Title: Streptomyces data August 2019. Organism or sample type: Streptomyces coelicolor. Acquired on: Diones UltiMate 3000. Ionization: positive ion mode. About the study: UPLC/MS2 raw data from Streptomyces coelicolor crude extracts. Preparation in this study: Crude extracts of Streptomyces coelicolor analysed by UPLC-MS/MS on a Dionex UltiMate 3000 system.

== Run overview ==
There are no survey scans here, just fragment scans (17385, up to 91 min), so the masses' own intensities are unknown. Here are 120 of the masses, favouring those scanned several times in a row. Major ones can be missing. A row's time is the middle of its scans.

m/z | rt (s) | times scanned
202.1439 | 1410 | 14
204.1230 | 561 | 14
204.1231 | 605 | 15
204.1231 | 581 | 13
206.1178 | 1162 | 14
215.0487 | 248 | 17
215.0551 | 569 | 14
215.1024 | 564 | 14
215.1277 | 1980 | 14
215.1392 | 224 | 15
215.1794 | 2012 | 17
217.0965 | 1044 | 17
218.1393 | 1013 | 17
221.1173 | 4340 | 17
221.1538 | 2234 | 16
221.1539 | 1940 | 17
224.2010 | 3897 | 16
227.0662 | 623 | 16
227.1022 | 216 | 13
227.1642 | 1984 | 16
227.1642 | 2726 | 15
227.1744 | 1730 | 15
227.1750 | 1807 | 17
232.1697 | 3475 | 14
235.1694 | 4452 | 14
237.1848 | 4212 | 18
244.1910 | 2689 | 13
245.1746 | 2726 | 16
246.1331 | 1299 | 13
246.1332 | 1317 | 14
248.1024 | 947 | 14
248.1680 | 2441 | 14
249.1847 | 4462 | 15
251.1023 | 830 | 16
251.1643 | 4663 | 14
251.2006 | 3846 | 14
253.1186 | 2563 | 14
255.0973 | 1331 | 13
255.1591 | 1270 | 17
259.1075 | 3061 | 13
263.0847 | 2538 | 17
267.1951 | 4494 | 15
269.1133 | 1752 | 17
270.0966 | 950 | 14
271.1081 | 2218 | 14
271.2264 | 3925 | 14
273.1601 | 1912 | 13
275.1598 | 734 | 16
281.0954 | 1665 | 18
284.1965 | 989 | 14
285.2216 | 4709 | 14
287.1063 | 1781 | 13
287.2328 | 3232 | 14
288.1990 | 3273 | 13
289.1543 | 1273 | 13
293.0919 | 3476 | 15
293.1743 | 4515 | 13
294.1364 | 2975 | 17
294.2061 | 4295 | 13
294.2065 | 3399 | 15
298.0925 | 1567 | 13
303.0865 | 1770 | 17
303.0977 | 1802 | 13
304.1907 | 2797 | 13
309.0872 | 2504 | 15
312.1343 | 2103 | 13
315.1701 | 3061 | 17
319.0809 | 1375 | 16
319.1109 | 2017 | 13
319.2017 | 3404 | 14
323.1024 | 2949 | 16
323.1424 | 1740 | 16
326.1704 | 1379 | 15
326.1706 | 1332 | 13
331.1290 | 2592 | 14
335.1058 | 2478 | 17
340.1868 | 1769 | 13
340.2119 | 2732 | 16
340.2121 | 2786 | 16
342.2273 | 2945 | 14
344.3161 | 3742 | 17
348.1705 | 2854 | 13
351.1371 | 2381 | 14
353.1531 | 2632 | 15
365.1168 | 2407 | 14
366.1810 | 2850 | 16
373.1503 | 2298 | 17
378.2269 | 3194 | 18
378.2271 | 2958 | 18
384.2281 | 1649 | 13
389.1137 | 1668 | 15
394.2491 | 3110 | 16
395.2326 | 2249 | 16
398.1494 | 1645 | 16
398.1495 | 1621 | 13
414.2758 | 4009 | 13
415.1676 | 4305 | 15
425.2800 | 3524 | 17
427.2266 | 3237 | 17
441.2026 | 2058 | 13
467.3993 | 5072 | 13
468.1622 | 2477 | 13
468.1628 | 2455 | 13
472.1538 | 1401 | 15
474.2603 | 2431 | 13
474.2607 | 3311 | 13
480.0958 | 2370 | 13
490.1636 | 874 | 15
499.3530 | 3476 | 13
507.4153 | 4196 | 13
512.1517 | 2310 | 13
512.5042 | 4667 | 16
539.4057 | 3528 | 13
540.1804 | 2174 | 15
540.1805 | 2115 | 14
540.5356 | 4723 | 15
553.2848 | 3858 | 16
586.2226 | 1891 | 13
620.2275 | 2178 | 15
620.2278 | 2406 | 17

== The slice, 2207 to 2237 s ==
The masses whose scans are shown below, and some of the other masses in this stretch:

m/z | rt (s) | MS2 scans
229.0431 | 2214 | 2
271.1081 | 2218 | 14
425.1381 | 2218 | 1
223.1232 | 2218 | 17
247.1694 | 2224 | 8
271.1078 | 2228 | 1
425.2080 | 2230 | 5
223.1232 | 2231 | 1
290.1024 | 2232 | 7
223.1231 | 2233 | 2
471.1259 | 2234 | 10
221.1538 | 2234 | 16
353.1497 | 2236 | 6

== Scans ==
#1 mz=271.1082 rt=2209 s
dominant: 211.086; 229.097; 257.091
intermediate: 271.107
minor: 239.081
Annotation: Likely formula C15H14N2O3 ([M+H]+, ion C15H15N2O3+).
Chance of each structure for C15H14N2O3 [M+H]+:
Sphecoline C, COC(=O)c1cc2c([nH]c3ccccc32)c(C(C)O)n1: 0.14
COC(=O)c1cc2c([nH]c3ccccc32)c(CCO)n1 (in silico): 0.04
none of these: 0.82
Peak assignments:
m/z 271.107 C15H15N2O3+ (precursor)
m/z 257.091 C14H13N2O3+ (CH2 lost)
m/z 239.081 C14H11N2O2+ (CH4O lost)
m/z 229.097 C13H13N2O2+ (C2H2O lost)
m/z 211.086 C13H11N2O+ (C2H4O2 lost)

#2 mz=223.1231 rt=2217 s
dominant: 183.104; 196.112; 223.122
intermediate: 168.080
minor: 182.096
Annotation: Likely formula C15H14N2 ([M+H]+, ion C15H15N2+).
Peak assignments:
m/z 223.122 C15H15N2+ (precursor)
m/z 196.112 C14H14N+ (HCN lost)
m/z 182.096 C13H12N+ (C2H3N lost)
m/z 168.080 C12H10N+ (C3H5N lost)

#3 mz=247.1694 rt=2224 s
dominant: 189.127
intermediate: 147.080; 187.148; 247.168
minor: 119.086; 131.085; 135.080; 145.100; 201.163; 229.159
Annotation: Composition C16H23O2+; not identified further.
Peak assignments:
m/z 247.168 C16H23O2+ (precursor)
m/z 229.159 C16H21O+ (H2O lost)
m/z 201.163 C15H21+ (CH2O2 lost)
m/z 189.127 C13H17O+ (C3H6O lost)
m/z 187.148 C14H19+ (C2H4O2 lost)
m/z 147.080 C10H11O+ (C6H12O lost)
m/z 145.100 C11H13+ (C5H10O2 lost)
m/z 135.080 C9H11O+ (C7H12O lost)
m/z 131.085 C10H11+ (C6H12O2 lost)
m/z 119.086 C9H11+ (C7H12O2 lost)

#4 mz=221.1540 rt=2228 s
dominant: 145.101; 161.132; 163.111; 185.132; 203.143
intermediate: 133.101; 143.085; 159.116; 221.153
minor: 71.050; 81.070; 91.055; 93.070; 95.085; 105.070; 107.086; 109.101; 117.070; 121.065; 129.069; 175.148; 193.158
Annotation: Likely formula C14H20O2 ([M+H]+, ion C14H21O2+).
Peak assignments:
m/z 221.153 C14H21O2+ (precursor)
m/z 203.143 C14H19O+ (H2O lost)
m/z 193.158 C13H21O+ (CO lost)
m/z 185.132 C14H17+ (2 H2O lost)
m/z 175.148 C13H19+ (CH2O2 lost)
m/z 163.111 C11H15O+ (C3H6O lost)
m/z 161.132 C12H17+ (C2H4O2 lost)
m/z 159.116 C12H15+ (C2H6O2 lost)
m/z 145.101 C11H13+ (C3H8O2 lost)
m/z 143.085 C11H11+
m/z 133.101 C10H13+ (C4H8O2 lost)
m/z 121.065 C8H9O+ (C6H12O lost)
m/z 117.070 C9H9+ (C5H12O2 lost)
m/z 109.101 C8H13+ (C6H8O2 lost)
m/z 107.086 C8H11+ (C6H10O2 lost)
m/z 105.070 C8H9+ (C6H12O2 lost)
m/z 95.085 C7H11+ (C7H10O2 lost)
m/z 93.070 C7H9+ (C7H12O2 lost)
m/z 91.055 C7H7+ (C7H14O2 lost)
m/z 81.070 C6H9+ (C8H12O2 lost)
m/z 71.050 C4H7O+ (C10H14O lost)

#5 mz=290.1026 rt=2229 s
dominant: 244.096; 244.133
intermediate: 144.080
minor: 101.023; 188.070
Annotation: Likely formula C15H15NO5 ([M+H]+, ion C15H16NO5+).
Peak assignments:
m/z 244.096 C14H14NO3+ (CH2O2 lost)
m/z 188.070 C11H10NO2+ (C4H6O3 lost)
m/z 144.080 C10H10N+ (C5H6O5 lost)
m/z 101.023 C4H5O3+ (C11H11NO2 lost)

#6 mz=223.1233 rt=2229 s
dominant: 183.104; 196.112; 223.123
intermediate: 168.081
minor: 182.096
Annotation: Likely formula C15H14N2 ([M+H]+, ion C15H15N2+).
Peak assignments:
m/z 223.123 C15H15N2+ (precursor)
m/z 196.112 C14H14N+ (HCN lost)
m/z 182.096 C13H12N+ (C2H3N lost)
m/z 168.081 C12H10N+ (C3H5N lost)

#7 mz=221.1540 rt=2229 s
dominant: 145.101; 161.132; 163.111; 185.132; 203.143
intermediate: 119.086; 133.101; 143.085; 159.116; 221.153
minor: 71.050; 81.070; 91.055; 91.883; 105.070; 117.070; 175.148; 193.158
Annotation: Likely formula C14H20O2 ([M+H]+, ion C14H21O2+).
Peak assignments:
m/z 221.153 C14H21O2+ (precursor)
m/z 203.143 C14H19O+ (H2O lost)
m/z 193.158 C13H21O+ (CO lost)
m/z 185.132 C14H17+ (2 H2O lost)
m/z 175.148 C13H19+ (CH2O2 lost)
m/z 163.111 C11H15O+ (C3H6O lost)
m/z 161.132 C12H17+ (C2H4O2 lost)
m/z 159.116 C12H15+ (C2H6O2 lost)
m/z 145.101 C11H13+ (C3H8O2 lost)
m/z 143.085 C11H11+
m/z 133.101 C10H13+ (C4H8O2 lost)
m/z 119.086 C9H11+ (C5H10O2 lost)
m/z 117.070 C9H9+ (C5H12O2 lost)
m/z 105.070 C8H9+ (C6H12O2 lost)
m/z 91.055 C7H7+ (C7H14O2 lost)
m/z 81.070 C6H9+ (C8H12O2 lost)
m/z 71.050 C4H7O+ (C10H14O lost)

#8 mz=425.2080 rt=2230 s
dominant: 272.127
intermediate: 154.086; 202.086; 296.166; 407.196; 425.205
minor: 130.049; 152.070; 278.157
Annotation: Tentatively CCn1c(C)c(C(c2cccc(OC)c2)c2c(O)cc(C)n(CC)c2=O)c(O)cc1=O or a related isomer (C24H28N2O5, [M+H]+).
Peak assignments:
m/z 425.205 C24H29N2O5+ (precursor)
m/z 407.196 C24H27N2O4+ (H2O lost)
m/z 296.166 C19H22NO2+ (C5H7NO3 lost)
m/z 272.127 C16H18NO3+ (C8H11NO2 lost)
m/z 202.086 C12H12NO2+
m/z 154.086 C8H12NO2+
m/z 152.070 C8H10NO2+
m/z 130.049 C5H8NO3+

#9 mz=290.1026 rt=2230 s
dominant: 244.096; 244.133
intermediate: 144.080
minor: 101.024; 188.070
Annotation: Likely formula C15H15NO5 ([M+H]+, ion C15H16NO5+).
Peak assignments:
m/z 244.096 C14H14NO3+ (CH2O2 lost)
m/z 188.070 C11H10NO2+ (C4H6O3 lost)
m/z 144.080 C10H10N+ (C5H6O5 lost)
m/z 101.024 C4H5O3+ (C11H11NO2 lost)

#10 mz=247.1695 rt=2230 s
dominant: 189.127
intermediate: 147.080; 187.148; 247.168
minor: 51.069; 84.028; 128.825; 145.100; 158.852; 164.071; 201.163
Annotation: Composition C16H23O2+; not identified further.
Chance of each structure for C16H22O2 [M+H]+:
1-[2,4-di(propan-2-yl)phenyl]butane-1,3-dione, CC(=O)CC(=O)c1ccc(C(C)C)cc1C(C)C: 0.39
tetradeca-3,5,7,9,11-pentaenyl acetate, CCC=CC=CC=CC=CC=CCCOC(C)=O: 0.06
none of these: 0.55
Peak assignments:
m/z 247.168 C16H23O2+ (precursor)
m/z 201.163 C15H21+ (CH2O2 lost)
m/z 189.127 C13H17O+ (C3H6O lost)
m/z 187.148 C14H19+ (C2H4O2 lost)
m/z 147.080 C10H11O+ (C6H12O lost)
m/z 145.100 C11H13+ (C5H10O2 lost)

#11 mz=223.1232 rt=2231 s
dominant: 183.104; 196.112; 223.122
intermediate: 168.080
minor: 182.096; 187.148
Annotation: Likely formula C15H14N2 ([M+H]+, ion C15H15N2+).
Peak assignments:
m/z 223.122 C15H15N2+ (precursor)
m/z 196.112 C14H14N+ (HCN lost)
m/z 182.096 C13H12N+ (C2H3N lost)
m/z 168.080 C12H10N+ (C3H5N lost)

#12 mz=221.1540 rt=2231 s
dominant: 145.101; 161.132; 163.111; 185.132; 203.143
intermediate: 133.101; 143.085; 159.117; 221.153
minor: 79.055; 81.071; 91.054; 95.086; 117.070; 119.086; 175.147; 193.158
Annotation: Composition C14H21O2+; not identified further.
Peak assignments:
m/z 221.153 C14H21O2+ (precursor)
m/z 203.143 C14H19O+ (H2O lost)
m/z 193.158 C13H21O+ (CO lost)
m/z 185.132 C14H17+ (2 H2O lost)
m/z 175.147 C13H19+ (CH2O2 lost)
m/z 163.111 C11H15O+ (C3H6O lost)
m/z 161.132 C12H17+ (C2H4O2 lost)
m/z 159.117 C12H15+ (C2H6O2 lost)
m/z 145.101 C11H13+ (C3H8O2 lost)
m/z 143.085 C11H11+
m/z 133.101 C10H13+ (C4H8O2 lost)
m/z 119.086 C9H11+ (C5H10O2 lost)
m/z 117.070 C9H9+ (C5H12O2 lost)
m/z 95.086 C7H11+ (C7H10O2 lost)
m/z 91.054 C7H7+ (C7H14O2 lost)
m/z 81.071 C6H9+ (C8H12O2 lost)
m/z 79.055 C6H7+ (C8H14O2 lost)

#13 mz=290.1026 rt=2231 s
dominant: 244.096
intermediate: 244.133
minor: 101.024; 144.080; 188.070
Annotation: Likely formula C15H15NO5 ([M+H]+, ion C15H16NO5+).
Peak assignments:
m/z 244.096 C14H14NO3+ (CH2O2 lost)
m/z 188.070 C11H10NO2+ (C4H6O3 lost)
m/z 144.080 C10H10N+ (C5H6O5 lost)
m/z 101.024 C4H5O3+ (C11H11NO2 lost)

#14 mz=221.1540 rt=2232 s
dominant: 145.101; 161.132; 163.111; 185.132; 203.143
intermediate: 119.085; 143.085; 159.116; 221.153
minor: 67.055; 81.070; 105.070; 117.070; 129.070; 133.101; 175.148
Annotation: Likely formula C14H20O2 ([M+H]+, ion C14H21O2+).
Peak assignments:
m/z 221.153 C14H21O2+ (precursor)
m/z 203.143 C14H19O+ (H2O lost)
m/z 185.132 C14H17+ (2 H2O lost)
m/z 175.148 C13H19+ (CH2O2 lost)
m/z 163.111 C11H15O+ (C3H6O lost)
m/z 161.132 C12H17+ (C2H4O2 lost)
m/z 159.116 C12H15+ (C2H6O2 lost)
m/z 145.101 C11H13+ (C3H8O2 lost)
m/z 143.085 C11H11+
m/z 133.101 C10H13+ (C4H8O2 lost)
m/z 119.085 C9H11+ (C5H10O2 lost)
m/z 117.070 C9H9+ (C5H12O2 lost)
m/z 105.070 C8H9+ (C6H12O2 lost)
m/z 81.070 C6H9+ (C8H12O2 lost)
m/z 67.055 C5H7+ (C9H14O2 lost)

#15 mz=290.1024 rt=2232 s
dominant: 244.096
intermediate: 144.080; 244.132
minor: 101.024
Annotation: Likely formula C15H15NO5 ([M+H]+, ion C15H16NO5+).
Peak assignments:
m/z 244.096 C14H14NO3+ (CH2O2 lost)
m/z 144.080 C10H10N+ (C5H6O5 lost)
m/z 101.024 C4H5O3+ (C11H11NO2 lost)

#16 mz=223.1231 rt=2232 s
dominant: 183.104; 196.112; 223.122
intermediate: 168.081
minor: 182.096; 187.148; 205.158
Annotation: Likely formula C15H14N2 ([M+H]+, ion C15H15N2+).
Peak assignments:
m/z 223.122 C15H15N2+ (precursor)
m/z 196.112 C14H14N+ (HCN lost)
m/z 182.096 C13H12N+ (C2H3N lost)
m/z 168.081 C12H10N+ (C3H5N lost)

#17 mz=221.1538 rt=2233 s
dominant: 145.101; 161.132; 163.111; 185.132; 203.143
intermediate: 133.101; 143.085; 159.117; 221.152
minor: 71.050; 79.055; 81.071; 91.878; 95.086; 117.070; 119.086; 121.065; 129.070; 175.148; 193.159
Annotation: Likely formula C14H20O2 ([M+H]+, ion C14H21O2+).
Peak assignments:
m/z 221.152 C14H21O2+ (precursor)
m/z 203.143 C14H19O+ (H2O lost)
m/z 193.159 C13H21O+ (CO lost)
m/z 185.132 C14H17+ (2 H2O lost)
m/z 175.148 C13H19+ (CH2O2 lost)
m/z 163.111 C11H15O+ (C3H6O lost)
m/z 161.132 C12H17+ (C2H4O2 lost)
m/z 159.117 C12H15+ (C2H6O2 lost)
m/z 145.101 C11H13+ (C3H8O2 lost)
m/z 143.085 C11H11+
m/z 133.101 C10H13+ (C4H8O2 lost)
m/z 121.065 C8H9O+ (C6H12O lost)
m/z 119.086 C9H11+ (C5H10O2 lost)
m/z 117.070 C9H9+ (C5H12O2 lost)
m/z 95.086 C7H11+ (C7H10O2 lost)
m/z 81.071 C6H9+ (C8H12O2 lost)
m/z 79.055 C6H7+ (C8H14O2 lost)
m/z 71.050 C4H7O+ (C10H14O lost)

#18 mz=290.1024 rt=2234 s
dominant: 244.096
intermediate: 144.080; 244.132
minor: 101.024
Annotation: Likely formula C15H15NO5 ([M+H]+, ion C15H16NO5+).
Peak assignments:
m/z 244.096 C14H14NO3+ (CH2O2 lost)
m/z 144.080 C10H10N+ (C5H6O5 lost)
m/z 101.024 C4H5O3+ (C11H11NO2 lost)

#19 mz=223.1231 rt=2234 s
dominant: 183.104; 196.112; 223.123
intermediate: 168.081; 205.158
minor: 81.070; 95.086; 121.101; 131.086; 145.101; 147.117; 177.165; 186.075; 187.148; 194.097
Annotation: Likely formula C15H14N2 ([M+H]+, ion C15H15N2+).
Peak assignments:
m/z 223.123 C15H15N2+ (precursor)
m/z 196.112 C14H14N+ (HCN lost)
m/z 194.097 C14H12N+ (CH3N lost)
m/z 168.081 C12H10N+ (C3H5N lost)
m/z 145.101 C11H13+ (C4H2N2 lost)
m/z 131.086 C10H11+ (C5H4N2 lost)
m/z 95.086 C7H11+ (C8H4N2 lost)
m/z 81.070 C6H9+ (C9H6N2 lost)

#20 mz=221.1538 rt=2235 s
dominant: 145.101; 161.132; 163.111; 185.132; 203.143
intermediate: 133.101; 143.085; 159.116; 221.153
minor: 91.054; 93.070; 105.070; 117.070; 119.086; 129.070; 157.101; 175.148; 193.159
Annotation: Likely formula C14H20O2 ([M+H]+, ion C14H21O2+).
Peak assignments:
m/z 221.153 C14H21O2+ (precursor)
m/z 203.143 C14H19O+ (H2O lost)
m/z 193.159 C13H21O+ (CO lost)
m/z 185.132 C14H17+ (2 H2O lost)
m/z 175.148 C13H19+ (CH2O2 lost)
m/z 163.111 C11H15O+ (C3H6O lost)
m/z 161.132 C12H17+ (C2H4O2 lost)
m/z 159.116 C12H15+ (C2H6O2 lost)
m/z 157.101 C12H13+
m/z 145.101 C11H13+ (C3H8O2 lost)
m/z 143.085 C11H11+
m/z 133.101 C10H13+ (C4H8O2 lost)
m/z 119.086 C9H11+ (C5H10O2 lost)
m/z 117.070 C9H9+ (C5H12O2 lost)
m/z 105.070 C8H9+ (C6H12O2 lost)
m/z 93.070 C7H9+ (C7H12O2 lost)
m/z 91.054 C7H7+ (C7H14O2 lost)

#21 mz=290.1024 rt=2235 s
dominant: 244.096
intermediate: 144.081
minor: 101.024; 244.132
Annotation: Likely formula C15H15NO5 ([M+H]+, ion C15H16NO5+).
Peak assignments:
m/z 244.096 C14H14NO3+ (CH2O2 lost)
m/z 144.081 C10H10N+ (C5H6O5 lost)
m/z 101.024 C4H5O3+ (C11H11NO2 lost)

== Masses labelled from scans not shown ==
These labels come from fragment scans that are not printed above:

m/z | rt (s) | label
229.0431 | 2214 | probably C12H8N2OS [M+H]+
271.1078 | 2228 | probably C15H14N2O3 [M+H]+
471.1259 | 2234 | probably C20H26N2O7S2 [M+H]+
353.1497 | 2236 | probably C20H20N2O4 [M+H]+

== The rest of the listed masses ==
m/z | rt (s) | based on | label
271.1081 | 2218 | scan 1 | probably C15H14N2O3 [M+H]+
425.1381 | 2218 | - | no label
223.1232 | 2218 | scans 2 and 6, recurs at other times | probably C15H14N2 [M+H]+ (perhaps background, or a peak's tail)
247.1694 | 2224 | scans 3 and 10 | C16H23O2+
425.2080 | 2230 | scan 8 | tentatively CCn1c(C)c(C(c2cccc(OC)c2)c2c(O)cc(C)n(CC)c2=O)c(O)cc1=O or an isomer, C24H28N2O5 [M+H]+
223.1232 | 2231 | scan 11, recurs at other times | probably C15H14N2 [M+H]+ (perhaps background, or a peak's tail)
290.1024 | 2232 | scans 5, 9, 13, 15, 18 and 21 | probably C15H15NO5 [M+H]+
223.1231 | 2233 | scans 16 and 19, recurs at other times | probably C15H14N2 [M+H]+ (perhaps background, or a peak's tail)
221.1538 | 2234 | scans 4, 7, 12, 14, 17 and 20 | probably C14H20O2 [M+H]+